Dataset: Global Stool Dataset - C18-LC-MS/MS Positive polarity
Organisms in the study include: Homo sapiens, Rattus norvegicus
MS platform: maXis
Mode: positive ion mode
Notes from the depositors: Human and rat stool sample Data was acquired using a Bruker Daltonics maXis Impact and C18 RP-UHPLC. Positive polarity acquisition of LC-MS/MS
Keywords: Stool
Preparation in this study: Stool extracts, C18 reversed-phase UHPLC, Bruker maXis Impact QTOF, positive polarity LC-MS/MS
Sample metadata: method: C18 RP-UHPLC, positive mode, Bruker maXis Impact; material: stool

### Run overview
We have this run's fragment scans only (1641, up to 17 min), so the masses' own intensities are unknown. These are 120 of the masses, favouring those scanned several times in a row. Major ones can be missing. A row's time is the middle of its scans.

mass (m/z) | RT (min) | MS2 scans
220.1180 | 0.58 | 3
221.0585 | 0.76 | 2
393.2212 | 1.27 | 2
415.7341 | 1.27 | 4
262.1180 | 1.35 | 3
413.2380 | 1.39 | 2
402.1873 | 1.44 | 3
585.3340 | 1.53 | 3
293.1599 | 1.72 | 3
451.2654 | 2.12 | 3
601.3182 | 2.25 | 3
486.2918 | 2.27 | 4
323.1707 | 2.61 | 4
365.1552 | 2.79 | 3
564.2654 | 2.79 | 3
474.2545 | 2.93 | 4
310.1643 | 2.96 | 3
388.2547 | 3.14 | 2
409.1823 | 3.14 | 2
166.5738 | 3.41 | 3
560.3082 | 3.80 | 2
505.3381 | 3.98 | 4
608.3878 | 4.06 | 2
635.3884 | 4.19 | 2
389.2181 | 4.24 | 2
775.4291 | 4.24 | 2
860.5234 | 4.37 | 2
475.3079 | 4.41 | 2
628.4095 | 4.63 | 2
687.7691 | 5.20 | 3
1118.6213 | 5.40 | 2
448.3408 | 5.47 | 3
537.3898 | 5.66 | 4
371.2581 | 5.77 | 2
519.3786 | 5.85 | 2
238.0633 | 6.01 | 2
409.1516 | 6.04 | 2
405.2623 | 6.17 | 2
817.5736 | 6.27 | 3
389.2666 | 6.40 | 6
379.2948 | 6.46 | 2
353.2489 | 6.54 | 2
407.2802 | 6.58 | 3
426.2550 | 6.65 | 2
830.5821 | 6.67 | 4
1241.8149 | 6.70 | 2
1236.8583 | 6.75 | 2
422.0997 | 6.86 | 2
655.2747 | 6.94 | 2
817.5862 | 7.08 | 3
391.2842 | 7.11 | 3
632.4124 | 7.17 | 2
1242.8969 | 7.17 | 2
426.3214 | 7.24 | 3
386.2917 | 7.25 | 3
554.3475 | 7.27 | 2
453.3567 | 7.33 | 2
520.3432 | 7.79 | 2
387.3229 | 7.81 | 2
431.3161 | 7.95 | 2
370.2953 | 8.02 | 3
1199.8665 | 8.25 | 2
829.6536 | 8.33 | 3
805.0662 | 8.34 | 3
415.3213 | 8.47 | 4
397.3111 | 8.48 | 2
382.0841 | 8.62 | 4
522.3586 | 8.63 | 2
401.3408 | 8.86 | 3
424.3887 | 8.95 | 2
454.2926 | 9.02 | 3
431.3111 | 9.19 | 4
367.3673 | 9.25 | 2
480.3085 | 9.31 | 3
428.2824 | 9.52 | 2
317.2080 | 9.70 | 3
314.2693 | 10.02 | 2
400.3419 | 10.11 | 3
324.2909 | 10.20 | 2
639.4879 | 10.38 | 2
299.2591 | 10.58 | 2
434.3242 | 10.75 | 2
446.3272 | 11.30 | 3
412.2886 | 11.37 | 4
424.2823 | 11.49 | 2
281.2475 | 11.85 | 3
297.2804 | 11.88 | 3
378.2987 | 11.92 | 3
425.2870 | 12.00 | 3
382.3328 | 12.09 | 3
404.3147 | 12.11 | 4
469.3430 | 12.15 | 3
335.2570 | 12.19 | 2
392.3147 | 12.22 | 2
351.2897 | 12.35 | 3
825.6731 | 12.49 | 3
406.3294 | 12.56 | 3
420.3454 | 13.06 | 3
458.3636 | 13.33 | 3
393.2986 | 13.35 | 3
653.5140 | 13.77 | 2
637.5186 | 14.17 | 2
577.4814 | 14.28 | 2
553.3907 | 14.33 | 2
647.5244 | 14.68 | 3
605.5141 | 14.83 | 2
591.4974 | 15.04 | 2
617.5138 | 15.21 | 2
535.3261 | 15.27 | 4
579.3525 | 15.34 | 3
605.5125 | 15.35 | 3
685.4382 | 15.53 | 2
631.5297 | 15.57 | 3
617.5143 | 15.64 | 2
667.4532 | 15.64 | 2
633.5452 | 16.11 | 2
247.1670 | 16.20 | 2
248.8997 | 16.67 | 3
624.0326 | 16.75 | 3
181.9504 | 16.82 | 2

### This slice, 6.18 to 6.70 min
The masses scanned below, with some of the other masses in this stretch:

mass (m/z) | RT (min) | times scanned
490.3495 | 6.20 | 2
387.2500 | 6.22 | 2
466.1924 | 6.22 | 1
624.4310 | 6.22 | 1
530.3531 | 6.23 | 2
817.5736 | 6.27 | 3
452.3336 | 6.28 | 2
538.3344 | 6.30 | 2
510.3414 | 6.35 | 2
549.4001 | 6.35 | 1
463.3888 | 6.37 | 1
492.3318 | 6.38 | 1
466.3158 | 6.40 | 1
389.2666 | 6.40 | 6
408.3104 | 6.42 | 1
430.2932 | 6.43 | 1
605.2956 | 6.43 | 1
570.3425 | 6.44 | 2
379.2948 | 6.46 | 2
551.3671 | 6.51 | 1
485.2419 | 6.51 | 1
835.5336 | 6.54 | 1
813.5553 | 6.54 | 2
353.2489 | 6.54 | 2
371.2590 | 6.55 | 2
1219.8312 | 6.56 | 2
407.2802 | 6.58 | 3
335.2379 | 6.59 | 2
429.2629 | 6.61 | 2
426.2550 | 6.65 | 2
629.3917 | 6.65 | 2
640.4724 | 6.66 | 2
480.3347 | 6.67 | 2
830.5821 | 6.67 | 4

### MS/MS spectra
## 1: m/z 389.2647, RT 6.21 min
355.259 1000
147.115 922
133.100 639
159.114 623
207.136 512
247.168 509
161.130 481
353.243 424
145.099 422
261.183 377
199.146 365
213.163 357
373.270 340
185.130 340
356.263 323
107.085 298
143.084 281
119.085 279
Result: Best formula C22H38O4 as [M+Na]+; not identified further.
Assigned peaks:
207.136: C11H20NaO2+
133.100: C10H13+
119.085: C9H11+
107.085: C8H11+

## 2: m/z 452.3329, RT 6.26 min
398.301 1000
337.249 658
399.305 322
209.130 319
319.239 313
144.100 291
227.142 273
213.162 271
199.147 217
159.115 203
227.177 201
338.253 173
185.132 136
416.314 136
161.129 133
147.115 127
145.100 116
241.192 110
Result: Likely formula C26H45NO5 ([M+H]+, ion C26H46NO5+). Class: Steroids and steroid derivatives.
Assigned peaks:
416.314: C26H42NO3+ (2 H2O lost)
337.249: C24H33O+
319.239: C24H31+
227.177: C17H23+
227.142: C16H19O+
213.162: C16H21+
199.147: C15H19+
185.132: C14H17+
159.115: C12H15+
145.100: C11H13+
144.100: C7H14NO2+

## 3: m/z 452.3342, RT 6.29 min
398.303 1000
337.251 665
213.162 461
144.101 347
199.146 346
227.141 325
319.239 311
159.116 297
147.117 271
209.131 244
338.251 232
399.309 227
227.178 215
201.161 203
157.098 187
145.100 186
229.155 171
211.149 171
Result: Likely formula C26H45NO5 ([M+H]+, ion C26H46NO5+). Class: Steroids and steroid derivatives.
Assigned peaks:
398.303: C26H40NO2+ (3 H2O lost)
337.251: C24H33O+
319.239: C24H31+
227.178: C17H23+
227.141: C16H19O+
213.162: C16H21+
211.149: C16H19+
209.131: C16H17+
159.116: C12H15+
147.117: C11H15+
145.100: C11H13+
144.101: C7H14NO2+

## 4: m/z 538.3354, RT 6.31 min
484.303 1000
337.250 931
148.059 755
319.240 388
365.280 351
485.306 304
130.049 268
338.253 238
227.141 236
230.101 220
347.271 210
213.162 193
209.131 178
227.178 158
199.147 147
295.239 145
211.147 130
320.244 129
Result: Level 2: Glu-CA | C29H47NO8 | [M+H]+ | CC(CCC(=O)NC(CCC(=O)O)C(=O)O)C1CCC2C3C(O)CC4CC(O)CCC4(C)C3CC(O)C12C.
Assigned peaks:
484.303: C29H42NO5+ (3 H2O lost)
295.239: C22H31+
230.101: C10H16NO5+ from *C(C)CCC(=O)NC(CCC(=O)O)C(=O)O
227.178: C17H23+
227.141: C16H19O+
213.162: C16H21+
211.147: C16H19+
209.131: C16H17+
199.147: C15H19+
148.059: C5H10NO4+ from *NC(CCC(=O)O)C(=O)O
130.049: C5H8NO3+

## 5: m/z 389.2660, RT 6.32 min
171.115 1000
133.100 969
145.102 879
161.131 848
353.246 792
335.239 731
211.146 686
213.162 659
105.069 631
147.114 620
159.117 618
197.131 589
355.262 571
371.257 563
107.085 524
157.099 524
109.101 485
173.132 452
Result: Tentative composition C24H37O4+. Class: Steroids and steroid derivatives.
Assigned peaks:
371.257: C24H35O3+ (H2O lost)
353.246: C24H33O2+ (2 H2O lost)
335.239: C24H31O+ (3 H2O lost)
213.162: C16H21+
211.146: C16H19+
197.131: C15H17+
173.132: C13H17+
171.115: C13H15+
161.131: C12H17+
159.117: C12H15+
145.102: C11H13+
133.100: C10H13+
109.101: C8H13+
107.085: C8H11+
105.069: C8H9+

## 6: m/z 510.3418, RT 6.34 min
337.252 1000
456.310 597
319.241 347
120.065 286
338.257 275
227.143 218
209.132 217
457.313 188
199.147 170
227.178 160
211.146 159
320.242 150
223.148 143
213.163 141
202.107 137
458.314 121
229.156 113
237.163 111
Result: Thr-CA, C28H47NO7, [M+H]+, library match (level 2). SMILES CC(O)C(NC(=O)CCC(C)C1CCC2C3C(O)CC4CC(O)CCC4(C)C3CC(O)C12C)C(=O)O.
Assigned peaks:
456.310: C28H42NO4+ (3 H2O lost)
237.163: C18H21+
227.178: C17H23+
227.143: C16H19O+
223.148: C17H19+
213.163: C16H21+
211.146: C16H19+
209.132: C16H17+
202.107: C9H16NO4+ from *C(C)CCC(=O)NC(C(=O)O)C(C)O
199.147: C15H19+
120.065: C4H10NO3+ from *NC(C(=O)O)C(C)O

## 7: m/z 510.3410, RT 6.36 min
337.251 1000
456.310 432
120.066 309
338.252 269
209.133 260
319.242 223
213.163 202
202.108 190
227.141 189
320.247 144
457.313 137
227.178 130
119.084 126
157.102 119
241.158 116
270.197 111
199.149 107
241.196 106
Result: C28H47NO7, [M+H]+: Thr-CA or an isomer (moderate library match). CC(O)C(NC(=O)CCC(C)C1CCC2C3C(O)CC4CC(O)CCC4(C)C3CC(O)C12C)C(=O)O.
Assigned peaks:
456.310: C28H42NO4+ (3 H2O lost)
241.196: C18H25+
241.158: C17H21O+
227.178: C17H23+
227.141: C16H19O+
213.163: C16H21+
209.133: C16H17+
202.108: C9H16NO4+
199.149: C15H19+
157.102: C12H13+
120.066: C4H10NO3+

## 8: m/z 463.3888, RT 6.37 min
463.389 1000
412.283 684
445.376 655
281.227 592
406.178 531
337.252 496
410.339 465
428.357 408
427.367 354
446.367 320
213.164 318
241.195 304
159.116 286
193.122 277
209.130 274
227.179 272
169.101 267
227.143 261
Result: Neutral losses: H2O to 445.376, 2 H2O to 427.367.

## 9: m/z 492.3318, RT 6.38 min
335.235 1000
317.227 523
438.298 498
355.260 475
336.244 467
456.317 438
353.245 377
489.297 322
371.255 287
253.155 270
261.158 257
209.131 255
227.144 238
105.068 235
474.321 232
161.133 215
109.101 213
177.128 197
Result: Tentative composition C28H46NO6+.

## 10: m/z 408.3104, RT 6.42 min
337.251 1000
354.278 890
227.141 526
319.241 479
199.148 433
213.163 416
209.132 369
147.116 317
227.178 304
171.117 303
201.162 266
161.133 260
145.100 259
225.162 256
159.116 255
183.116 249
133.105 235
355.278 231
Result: [M+H]+ of C24H41NO4; a weak lead is CC(CCC(N)=O)C1CCC2C3C(O)CC4CC(O)CCC4(C)C3CC(O)C12C or something close to it. Class: Steroids and steroid derivatives.
Ranked candidates for C24H41NO4 [M+H]+:
CC(CCC(N)=O)C1CCC2C3C(O)CC4CC(O)CCC4(C)C3CC(O)C12C 0.42
CC(CCC(=O)O)C1CCC2C3C(O)CC4CC(N)CCC4(C)C3CC(O)C12C 0.05
other 0.53
Assigned peaks:
354.278: C24H36NO+ (3 H2O lost)
337.251: C24H33O+
319.241: C24H31+
213.163: C16H21+
209.132: C16H17+
199.148: C15H19+
183.116: C14H15+
171.117: C13H15+
161.133: C12H17+
159.116: C12H15+
147.116: C11H15+
145.100: C11H13+

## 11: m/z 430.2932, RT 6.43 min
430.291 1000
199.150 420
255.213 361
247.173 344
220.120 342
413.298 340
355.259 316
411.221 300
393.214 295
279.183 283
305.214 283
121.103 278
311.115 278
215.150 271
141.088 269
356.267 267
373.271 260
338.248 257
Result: Appears at about the same time as scan 10, and together they fit one molecule, C24H41NO4, as [M+H]+ there and [M+Na]+ here. From this scan alone: Composition C26H40NO4+; not identified further. This scan alone may not settle the call. Some main peaks are unassigned, so the spectrum may be mixed.

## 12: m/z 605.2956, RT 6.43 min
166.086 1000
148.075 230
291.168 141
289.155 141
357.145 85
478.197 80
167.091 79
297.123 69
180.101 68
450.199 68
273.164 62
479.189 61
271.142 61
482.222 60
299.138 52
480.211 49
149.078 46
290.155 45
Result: Likely formula C33H40N4O7 ([M+H]+, ion C33H41N4O7+). Class: Tetrapyrroles and derivatives.
Assigned peaks:
480.211: C26H30N3O6+
479.189: C25H27N4O6+
450.199: C25H28N3O5+
299.138: C17H19N2O3+
297.123: C17H17N2O3+
290.155: C20H20NO+
289.155: C16H21N2O3+
273.164: C21H21+
166.086: C9H12NO2+
148.075: C9H10NO+

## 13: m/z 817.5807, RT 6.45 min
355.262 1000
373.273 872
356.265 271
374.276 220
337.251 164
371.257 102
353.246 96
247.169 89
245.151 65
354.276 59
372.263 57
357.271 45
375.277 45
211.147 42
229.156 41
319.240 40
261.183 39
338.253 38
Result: Composition C48H81O10+; not identified further. Class: Steroids and steroid derivatives.
Assigned peaks:
373.273: C24H37O3+
371.257: C24H35O3+
355.262: C24H35O2+
353.246: C24H33O2+
337.251: C24H33O+
247.169: C16H23O2+
245.151: C16H21O2+
211.147: C16H19+

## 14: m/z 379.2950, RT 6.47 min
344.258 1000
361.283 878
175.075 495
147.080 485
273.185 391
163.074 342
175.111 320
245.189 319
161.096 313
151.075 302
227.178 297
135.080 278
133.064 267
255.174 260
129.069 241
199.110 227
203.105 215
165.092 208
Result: Tentative composition C22H39N2O3+.
Assigned peaks:
361.283: C22H37N2O2+ (H2O lost)
344.258: C22H34NO2+ (H2O + NH3 lost)
245.189: C17H25O+
203.105: C13H15O2+
199.110: C14H15O+
175.111: C12H15O+
175.075: C11H11O2+
165.092: C10H13O2+
163.074: C10H11O2+
161.096: C11H13O+
151.075: C9H11O2+
147.080: C10H11O+
135.080: C9H11O+
133.064: C9H9O+
129.069: C10H9+

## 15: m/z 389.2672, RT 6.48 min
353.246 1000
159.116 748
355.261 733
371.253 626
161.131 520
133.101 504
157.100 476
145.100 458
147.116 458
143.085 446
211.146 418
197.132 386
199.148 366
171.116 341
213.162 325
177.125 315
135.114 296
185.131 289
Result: Composition C24H37O4+; not identified further. Class: Steroids and steroid derivatives.
Assigned peaks:
353.246: C24H33O2+ (2 H2O lost)
213.162: C16H21+
211.146: C16H19+
199.148: C15H19+
197.132: C15H17+
185.131: C14H17+
171.116: C13H15+
161.131: C12H17+
159.116: C12H15+
157.100: C12H13+
147.116: C11H15+
145.100: C11H13+
143.085: C11H11+
133.101: C10H13+

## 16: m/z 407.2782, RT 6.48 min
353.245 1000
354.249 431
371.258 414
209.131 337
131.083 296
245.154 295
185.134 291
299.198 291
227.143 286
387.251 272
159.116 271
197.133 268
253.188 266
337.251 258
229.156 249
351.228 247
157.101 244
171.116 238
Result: Likely formula C24H38O5 ([M+H]+, ion C24H39O5+).

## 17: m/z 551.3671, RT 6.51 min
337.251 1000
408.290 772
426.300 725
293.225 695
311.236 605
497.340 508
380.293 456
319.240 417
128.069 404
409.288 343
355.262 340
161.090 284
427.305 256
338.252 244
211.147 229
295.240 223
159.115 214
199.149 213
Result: Likely formula C30H50N2O7 ([M+H]+, ion C30H51N2O7+). Class: Steroids and steroid derivatives.
Ranked candidates for C30H50N2O7 [M+H]+:
CC(NC(=O)C(C)NC(=O)CCC(C)C1CCC2C3C(O)CC4CC(O)CCC4(C)C3CC(O)C12C)C(=O)O (in silico) 0.21
CC(CCC(=O)NCCC(=O)NCCC(=O)O)C1CCC2C3C(O)CC4CC(O)CCC4(C)C3CC(O)C12C 0.05
other 0.74
Assigned peaks:
497.340: C30H45N2O4+ (3 H2O lost)
426.300: C27H40NO3+
409.288: C19H41N2O7+
408.290: C27H38NO2+
355.262: C24H35O2+
337.251: C19H33N2O3+
319.240: C19H31N2O2+
311.236: C22H31O+
293.225: C22H29+
211.147: C16H19+
199.149: C15H19+
128.069: C6H10NO2+

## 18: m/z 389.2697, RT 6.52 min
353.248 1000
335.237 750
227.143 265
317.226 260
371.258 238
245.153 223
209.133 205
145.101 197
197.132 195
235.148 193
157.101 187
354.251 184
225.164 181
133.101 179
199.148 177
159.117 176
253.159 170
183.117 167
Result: Composition C24H37O4+; not identified further. Class: Steroids and steroid derivatives.
Assigned peaks:
371.258: C24H35O3+ (H2O lost)
353.248: C24H33O2+ (2 H2O lost)
335.237: C24H31O+ (3 H2O lost)
317.226: C24H29+
245.153: C16H21O2+
227.143: C16H19O+
225.164: C17H21+
209.133: C16H17+
199.148: C15H19+
197.132: C15H17+
183.117: C14H15+
159.117: C12H15+
157.101: C12H13+
145.101: C11H13+
133.101: C10H13+

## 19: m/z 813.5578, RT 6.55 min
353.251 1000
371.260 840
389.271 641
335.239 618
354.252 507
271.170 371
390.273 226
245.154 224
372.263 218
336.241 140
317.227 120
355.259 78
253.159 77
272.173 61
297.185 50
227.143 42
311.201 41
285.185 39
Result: Appears at about the same time as scan 16, and the two masses fit one molecule, C24H38O5, as [M+H]+ there and [2M+H]+ here. The ion is then C48H77O10+.
Assigned peaks:
389.271: C24H37O4+
371.260: C24H35O3+
353.251: C17H37O7+
335.239: C24H31O+
317.227: C24H29+
311.201: C21H27O2+
297.185: C20H25O2+
271.170: C18H23O2+
253.159: C18H21O+
245.154: C16H21O2+
227.143: C16H19O+

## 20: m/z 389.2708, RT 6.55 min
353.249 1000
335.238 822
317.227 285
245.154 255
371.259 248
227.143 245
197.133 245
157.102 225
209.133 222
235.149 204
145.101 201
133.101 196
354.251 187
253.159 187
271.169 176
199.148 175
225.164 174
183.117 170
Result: Composition C24H37O4+; not identified further. Class: Steroids and steroid derivatives.
Assigned peaks:
371.259: C24H35O3+ (H2O lost)
353.249: C24H33O2+ (2 H2O lost)
335.238: C24H31O+ (3 H2O lost)
317.227: C24H29+
271.169: C18H23O2+
245.154: C16H21O2+
227.143: C16H19O+
225.164: C17H21+
209.133: C16H17+
199.148: C15H19+
197.133: C15H17+
183.117: C14H15+
157.102: C12H13+
145.101: C11H13+
133.101: C10H13+

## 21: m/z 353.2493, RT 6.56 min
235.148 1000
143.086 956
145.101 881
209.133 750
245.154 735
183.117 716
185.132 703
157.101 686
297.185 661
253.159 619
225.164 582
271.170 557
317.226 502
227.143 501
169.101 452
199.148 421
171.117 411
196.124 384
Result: Composition C24H33O2+; not identified further. Class: Steroids and steroid derivatives. Possibly formed in the source.
Assigned peaks:
317.226: C24H29+ (2 H2O lost)
297.185: C20H25O2+ (C4H8 lost)
271.170: C18H23O2+ (C6H10 lost)
253.159: C18H21O+
245.154: C16H21O2+
235.148: C18H19+
227.143: C16H19O+
225.164: C17H21+
209.133: C16H17+
199.148: C15H19+
185.132: C14H17+
183.117: C14H15+
171.117: C13H15+
169.101: C13H13+
157.101: C12H13+
145.101: C11H13+
143.086: C11H11+

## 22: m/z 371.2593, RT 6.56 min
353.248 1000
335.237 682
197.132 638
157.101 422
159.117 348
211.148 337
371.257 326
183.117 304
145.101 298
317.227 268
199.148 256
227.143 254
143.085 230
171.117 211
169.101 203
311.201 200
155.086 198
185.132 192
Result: Comes out with scan 16, and the two masses fit one molecule, C24H38O5, as [M+H]+ there and [M+H-2H2O]+ here. That would make the ion C24H35O3+.
Assigned peaks:
371.257: C24H35O3+ precursor
353.248: C24H33O2+ (H2O lost)
335.237: C24H31O+ (2 H2O lost)
317.227: C24H29+ (3 H2O lost)
311.201: C21H27O2+ (C3H8O lost)
227.143: C16H19O+
211.148: C16H19+
199.148: C15H19+
197.132: C15H17+
185.132: C14H17+
183.117: C14H15+
171.117: C13H15+
169.101: C13H13+
159.117: C12H15+
157.101: C12H13+
155.086: C12H11+
145.101: C11H13+
143.085: C11H11+

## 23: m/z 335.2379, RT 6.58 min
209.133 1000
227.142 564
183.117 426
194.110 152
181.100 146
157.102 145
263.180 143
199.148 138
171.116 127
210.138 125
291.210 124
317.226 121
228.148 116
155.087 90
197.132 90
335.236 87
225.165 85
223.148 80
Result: Composition C24H31O+; not identified further. Possibly formed in the source.
Assigned peaks:
335.236: C24H31O+ precursor
317.226: C24H29+ (H2O lost)
291.210: C22H27+ (C2H4O lost)
263.180: C20H23+ (C4H8O lost)
227.142: C16H19O+
225.165: C17H21+
223.148: C17H19+
209.133: C16H17+
199.148: C15H19+
197.132: C15H17+
183.117: C14H15+
181.100: C14H13+
171.116: C13H15+
157.102: C12H13+
155.087: C12H11+

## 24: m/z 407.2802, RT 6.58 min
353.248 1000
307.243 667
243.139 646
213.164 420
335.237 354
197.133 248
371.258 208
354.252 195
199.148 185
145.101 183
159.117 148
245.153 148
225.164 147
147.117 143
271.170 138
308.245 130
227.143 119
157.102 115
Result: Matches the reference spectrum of 3-alpha-7-beta-12-keto. Formula C24H38O5, ion [M+H]+, structure C1CC2C3C(O)CC4CC(O)CCC4(C)C3CC(=O)C2(C)C1C(C)CCC(=O)O. Compound class: Lipids and lipid-like molecules / Steroids and steroid derivatives.
Assigned peaks:
371.258: C24H35O3+ (2 H2O lost)
353.248: C24H33O2+ (3 H2O lost)
335.237: C24H31O+
307.243: C23H31+
245.153: C16H21O2+
213.164: C16H21+
199.148: C15H19+
197.133: C15H17+
159.117: C12H15+
157.102: C12H13+
147.117: C11H15+
145.101: C11H13+

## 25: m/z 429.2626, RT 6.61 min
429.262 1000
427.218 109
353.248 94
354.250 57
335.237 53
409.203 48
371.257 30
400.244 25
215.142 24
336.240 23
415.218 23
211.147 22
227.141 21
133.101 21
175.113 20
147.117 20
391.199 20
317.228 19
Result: Appears at about the same time as scan 24, and together they fit one molecule, C24H38O5, as [M+H]+ there and [M+Na]+ here. So this ion is probably C24H38NaO5+.
Assigned peaks:
429.262: C24H38NaO5+ precursor
335.237: C24H31O+
147.117: C11H15+
133.101: C10H13+

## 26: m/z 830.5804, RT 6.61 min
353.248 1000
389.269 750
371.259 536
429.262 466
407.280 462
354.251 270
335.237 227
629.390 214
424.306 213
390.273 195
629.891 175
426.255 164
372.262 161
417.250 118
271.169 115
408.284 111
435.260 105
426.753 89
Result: Composition C48H80NO10+; not identified further. This ion alone may not settle the call.
Assigned peaks:
435.260: C21H39O9+
429.262: C26H37O5+
424.306: C24H42NO5+
417.250: C21H37O8+
407.280: C24H39O5+
389.269: C24H37O4+
371.259: C24H35O3+
353.248: C24H33O2+
335.237: C24H31O+
271.169: C18H23O2+

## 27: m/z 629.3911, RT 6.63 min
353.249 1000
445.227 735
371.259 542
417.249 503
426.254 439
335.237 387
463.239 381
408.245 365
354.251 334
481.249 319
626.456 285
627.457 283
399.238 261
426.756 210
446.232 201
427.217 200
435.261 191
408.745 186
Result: Composition C33H57O11+; not identified further. This scan alone may not settle the call. Some main peaks are unassigned, so the spectrum may be mixed.

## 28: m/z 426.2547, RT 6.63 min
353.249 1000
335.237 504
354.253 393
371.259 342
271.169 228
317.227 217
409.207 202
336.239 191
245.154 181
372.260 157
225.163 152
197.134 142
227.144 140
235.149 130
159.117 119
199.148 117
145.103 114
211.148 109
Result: Low-mass fragments fit 159.117 C12H15+.

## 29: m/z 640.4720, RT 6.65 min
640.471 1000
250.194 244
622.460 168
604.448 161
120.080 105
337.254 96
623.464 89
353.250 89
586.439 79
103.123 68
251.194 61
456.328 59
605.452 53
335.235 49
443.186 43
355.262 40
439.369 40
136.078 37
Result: Neutral losses: H2O to 622.460, 2 H2O to 604.448, 3 H2O to 586.439. Low-mass fragments fit 103.123 C5H15N2+.

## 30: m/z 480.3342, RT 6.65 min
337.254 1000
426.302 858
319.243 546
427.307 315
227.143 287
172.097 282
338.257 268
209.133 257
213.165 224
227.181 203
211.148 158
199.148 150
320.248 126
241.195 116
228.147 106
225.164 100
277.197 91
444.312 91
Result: Ala-CA, C27H45NO6, [M+H]+, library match (level 2). SMILES CC(NC(=O)CCC(C)C1CCC2C3C(O)CC4CC(O)CCC4(C)C3CC(O)C12C)C(=O)O.
Assigned peaks:
444.312: C27H42NO4+ (2 H2O lost)
426.302: C27H40NO3+ (3 H2O lost)
337.254: C24H33O+
319.243: C24H31+
241.195: C18H25+
227.181: C17H23+
227.143: C16H19O+
225.164: C17H21+
213.165: C16H21+
211.148: C16H19+
209.133: C16H17+
199.148: C15H19+
172.097: C8H14NO3+ from *C(C)CCC(=O)NC(C)C(=O)O

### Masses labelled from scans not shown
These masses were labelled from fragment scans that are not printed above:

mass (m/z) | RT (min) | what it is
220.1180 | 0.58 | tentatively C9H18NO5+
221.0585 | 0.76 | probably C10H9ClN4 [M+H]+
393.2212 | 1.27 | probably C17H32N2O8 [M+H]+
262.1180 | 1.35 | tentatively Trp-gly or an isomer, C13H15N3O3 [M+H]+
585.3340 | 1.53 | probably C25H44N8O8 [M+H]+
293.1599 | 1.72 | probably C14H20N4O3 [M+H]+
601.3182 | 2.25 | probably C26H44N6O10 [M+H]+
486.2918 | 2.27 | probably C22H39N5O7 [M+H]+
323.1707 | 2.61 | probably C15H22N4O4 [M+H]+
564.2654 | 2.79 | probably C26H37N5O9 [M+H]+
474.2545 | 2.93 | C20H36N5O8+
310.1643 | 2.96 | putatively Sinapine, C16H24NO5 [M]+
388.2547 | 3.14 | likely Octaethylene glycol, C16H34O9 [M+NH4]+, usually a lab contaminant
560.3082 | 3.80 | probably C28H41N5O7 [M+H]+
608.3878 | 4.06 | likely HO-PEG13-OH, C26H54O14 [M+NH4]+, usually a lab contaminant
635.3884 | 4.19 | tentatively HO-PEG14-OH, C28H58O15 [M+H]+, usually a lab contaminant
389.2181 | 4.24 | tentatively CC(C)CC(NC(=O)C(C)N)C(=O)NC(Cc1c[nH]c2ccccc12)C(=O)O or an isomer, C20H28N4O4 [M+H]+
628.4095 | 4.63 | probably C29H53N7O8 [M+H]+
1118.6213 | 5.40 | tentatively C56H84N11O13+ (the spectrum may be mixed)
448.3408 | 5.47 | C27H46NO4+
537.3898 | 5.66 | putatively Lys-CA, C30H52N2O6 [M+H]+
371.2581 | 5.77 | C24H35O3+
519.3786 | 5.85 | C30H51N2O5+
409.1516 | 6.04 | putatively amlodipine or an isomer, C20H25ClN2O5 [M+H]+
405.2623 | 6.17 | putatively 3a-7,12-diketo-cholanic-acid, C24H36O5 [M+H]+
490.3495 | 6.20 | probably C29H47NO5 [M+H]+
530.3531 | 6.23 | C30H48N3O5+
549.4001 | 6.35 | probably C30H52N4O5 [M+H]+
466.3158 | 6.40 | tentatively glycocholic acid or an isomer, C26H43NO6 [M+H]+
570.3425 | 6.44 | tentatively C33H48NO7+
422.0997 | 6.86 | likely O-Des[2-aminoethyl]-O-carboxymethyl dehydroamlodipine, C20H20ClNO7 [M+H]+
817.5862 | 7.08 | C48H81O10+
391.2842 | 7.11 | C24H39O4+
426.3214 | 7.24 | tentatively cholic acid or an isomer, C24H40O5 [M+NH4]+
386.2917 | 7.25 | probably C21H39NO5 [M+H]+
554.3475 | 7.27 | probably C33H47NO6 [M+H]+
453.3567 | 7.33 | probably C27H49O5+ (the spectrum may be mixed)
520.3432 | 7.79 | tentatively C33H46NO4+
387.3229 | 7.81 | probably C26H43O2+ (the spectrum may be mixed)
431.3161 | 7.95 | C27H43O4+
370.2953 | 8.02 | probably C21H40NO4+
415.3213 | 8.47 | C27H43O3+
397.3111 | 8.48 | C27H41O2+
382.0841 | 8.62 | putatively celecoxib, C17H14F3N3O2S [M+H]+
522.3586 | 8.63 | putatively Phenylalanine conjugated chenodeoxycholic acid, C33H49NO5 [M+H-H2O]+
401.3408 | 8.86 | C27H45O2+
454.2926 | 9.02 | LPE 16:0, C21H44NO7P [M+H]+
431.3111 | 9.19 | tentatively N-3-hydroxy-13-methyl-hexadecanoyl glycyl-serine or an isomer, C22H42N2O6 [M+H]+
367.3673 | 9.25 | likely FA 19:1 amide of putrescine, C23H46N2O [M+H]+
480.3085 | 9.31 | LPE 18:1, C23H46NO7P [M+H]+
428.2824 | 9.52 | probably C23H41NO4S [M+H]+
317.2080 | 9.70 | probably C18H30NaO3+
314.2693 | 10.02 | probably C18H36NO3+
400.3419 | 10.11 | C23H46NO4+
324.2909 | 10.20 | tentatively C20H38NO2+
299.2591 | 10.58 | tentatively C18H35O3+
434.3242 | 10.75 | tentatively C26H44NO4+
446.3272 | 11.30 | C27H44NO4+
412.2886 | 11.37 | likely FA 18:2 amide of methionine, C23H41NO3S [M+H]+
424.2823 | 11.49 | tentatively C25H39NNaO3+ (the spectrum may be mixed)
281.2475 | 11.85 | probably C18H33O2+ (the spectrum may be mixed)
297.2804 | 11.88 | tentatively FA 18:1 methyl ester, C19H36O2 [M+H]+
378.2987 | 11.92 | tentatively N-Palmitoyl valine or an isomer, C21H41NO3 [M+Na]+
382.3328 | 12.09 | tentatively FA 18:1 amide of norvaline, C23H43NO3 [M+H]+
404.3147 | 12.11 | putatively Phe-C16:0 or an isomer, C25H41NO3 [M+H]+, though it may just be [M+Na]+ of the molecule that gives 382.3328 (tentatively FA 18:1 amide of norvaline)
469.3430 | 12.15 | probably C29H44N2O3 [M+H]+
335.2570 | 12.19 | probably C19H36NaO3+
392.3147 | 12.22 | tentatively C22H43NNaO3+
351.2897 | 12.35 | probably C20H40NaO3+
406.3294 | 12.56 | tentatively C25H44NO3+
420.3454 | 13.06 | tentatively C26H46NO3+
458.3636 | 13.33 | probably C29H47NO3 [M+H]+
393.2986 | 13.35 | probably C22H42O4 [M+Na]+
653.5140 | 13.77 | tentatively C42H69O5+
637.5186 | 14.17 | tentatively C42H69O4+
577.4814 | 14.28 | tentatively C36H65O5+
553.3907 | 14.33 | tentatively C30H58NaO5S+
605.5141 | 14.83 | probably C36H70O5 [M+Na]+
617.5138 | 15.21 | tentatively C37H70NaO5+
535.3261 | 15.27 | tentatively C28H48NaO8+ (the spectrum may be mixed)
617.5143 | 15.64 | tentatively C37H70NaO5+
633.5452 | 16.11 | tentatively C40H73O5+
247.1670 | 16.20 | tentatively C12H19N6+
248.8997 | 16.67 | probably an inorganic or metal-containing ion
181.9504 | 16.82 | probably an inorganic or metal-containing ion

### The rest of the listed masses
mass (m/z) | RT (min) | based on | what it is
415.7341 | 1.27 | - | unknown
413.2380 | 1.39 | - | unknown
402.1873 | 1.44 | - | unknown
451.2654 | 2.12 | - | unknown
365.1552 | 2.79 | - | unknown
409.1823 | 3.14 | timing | probably [M+K]+ of the molecule that gives 388.2547 (likely Octaethylene glycol), usually a lab contaminant
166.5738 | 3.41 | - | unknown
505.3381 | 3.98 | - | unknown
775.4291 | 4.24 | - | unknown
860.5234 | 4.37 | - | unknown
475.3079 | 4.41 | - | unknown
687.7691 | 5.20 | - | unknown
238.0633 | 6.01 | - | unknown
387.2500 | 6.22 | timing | probably [M+H-H2O]+ of the molecule that gives 405.2623 (putatively 3a-7,12-diketo-cholanic-acid)
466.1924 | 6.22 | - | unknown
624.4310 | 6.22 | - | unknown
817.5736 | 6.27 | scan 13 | C48H81O10+
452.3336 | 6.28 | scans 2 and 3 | probably C26H45NO5 [M+H]+
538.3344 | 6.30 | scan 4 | putatively Glu-CA, C29H47NO8 [M+H]+
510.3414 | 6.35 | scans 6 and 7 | putatively Thr-CA, C28H47NO7 [M+H]+
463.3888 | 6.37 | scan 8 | unknown
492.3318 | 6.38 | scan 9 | tentatively C28H46NO6+
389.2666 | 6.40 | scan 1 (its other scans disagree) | probably C22H38O4 [M+Na]+
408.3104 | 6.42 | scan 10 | tentatively CC(CCC(N)=O)C1CCC2C3C(O)CC4CC(O)CCC4(C)C3CC(O)C12C or an isomer, C24H41NO4 [M+H]+
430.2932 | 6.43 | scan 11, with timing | probably C26H40NO4+ (the spectrum may be mixed), though it may just be [M+Na]+ of the molecule that gives 408.3104 (C24H41NO4)
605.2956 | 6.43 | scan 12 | probably C33H40N4O7 [M+H]+
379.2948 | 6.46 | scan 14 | tentatively C22H39N2O3+
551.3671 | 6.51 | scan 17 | probably C30H50N2O7 [M+H]+
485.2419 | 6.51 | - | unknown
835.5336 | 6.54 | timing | probably [2M+Na]+ of the molecule that gives 407.2802 (putatively 3-alpha-7-beta-12-keto)
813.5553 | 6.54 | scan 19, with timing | probably [2M+H]+ of the molecule that gives 407.2802 (putatively 3-alpha-7-beta-12-keto)
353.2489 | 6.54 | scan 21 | C24H33O2+
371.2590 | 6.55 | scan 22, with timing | probably [M+H-2H2O]+ of the molecule that gives 407.2802 (putatively 3-alpha-7-beta-12-keto)
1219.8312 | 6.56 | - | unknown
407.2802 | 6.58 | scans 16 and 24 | putatively 3-alpha-7-beta-12-keto, C24H38O5 [M+H]+
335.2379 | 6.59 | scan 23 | C24H31O+
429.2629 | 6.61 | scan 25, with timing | probably [M+Na]+ of the molecule that gives 407.2802 (putatively 3-alpha-7-beta-12-keto)
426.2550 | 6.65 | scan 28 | unknown
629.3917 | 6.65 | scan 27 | probably C33H57O11+ (the spectrum may be mixed)
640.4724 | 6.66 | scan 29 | unknown
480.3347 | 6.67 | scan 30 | putatively Ala-CA, C27H45NO6 [M+H]+
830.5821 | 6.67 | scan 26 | probably C48H80NO10+
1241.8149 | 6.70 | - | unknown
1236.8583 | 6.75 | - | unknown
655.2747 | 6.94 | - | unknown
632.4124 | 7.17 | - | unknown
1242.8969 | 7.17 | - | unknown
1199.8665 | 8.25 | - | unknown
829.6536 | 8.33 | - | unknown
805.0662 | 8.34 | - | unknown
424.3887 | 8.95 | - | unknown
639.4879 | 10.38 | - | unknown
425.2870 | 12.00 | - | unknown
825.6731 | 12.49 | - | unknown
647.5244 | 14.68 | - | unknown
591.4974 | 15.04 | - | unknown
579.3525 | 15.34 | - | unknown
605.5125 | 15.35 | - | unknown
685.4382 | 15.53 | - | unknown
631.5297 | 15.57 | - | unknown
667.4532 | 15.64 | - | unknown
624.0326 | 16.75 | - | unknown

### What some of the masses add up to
- At 3.14 min, 2 masses probably come from one molecule, likely Octaethylene glycol (C16H34O9), usually a lab contaminant: 388.2547 [M+NH4]+ and 409.1823 [M+K]+.
- At 6.17 min, 2 masses probably come from one molecule, putatively 3a-7,12-diketo-cholanic-acid (C24H36O5): 405.2623 [M+H]+ and 387.2500 [M+H-H2O]+.
- At 6.58 min, 5 masses probably come from one molecule, putatively 3-alpha-7-beta-12-keto (C24H38O5): 407.2802 [M+H]+, 429.2629 [M+Na]+, 371.2590 [M+H-2H2O]+, 813.5553 [2M+H]+ and 835.5336 [2M+Na]+.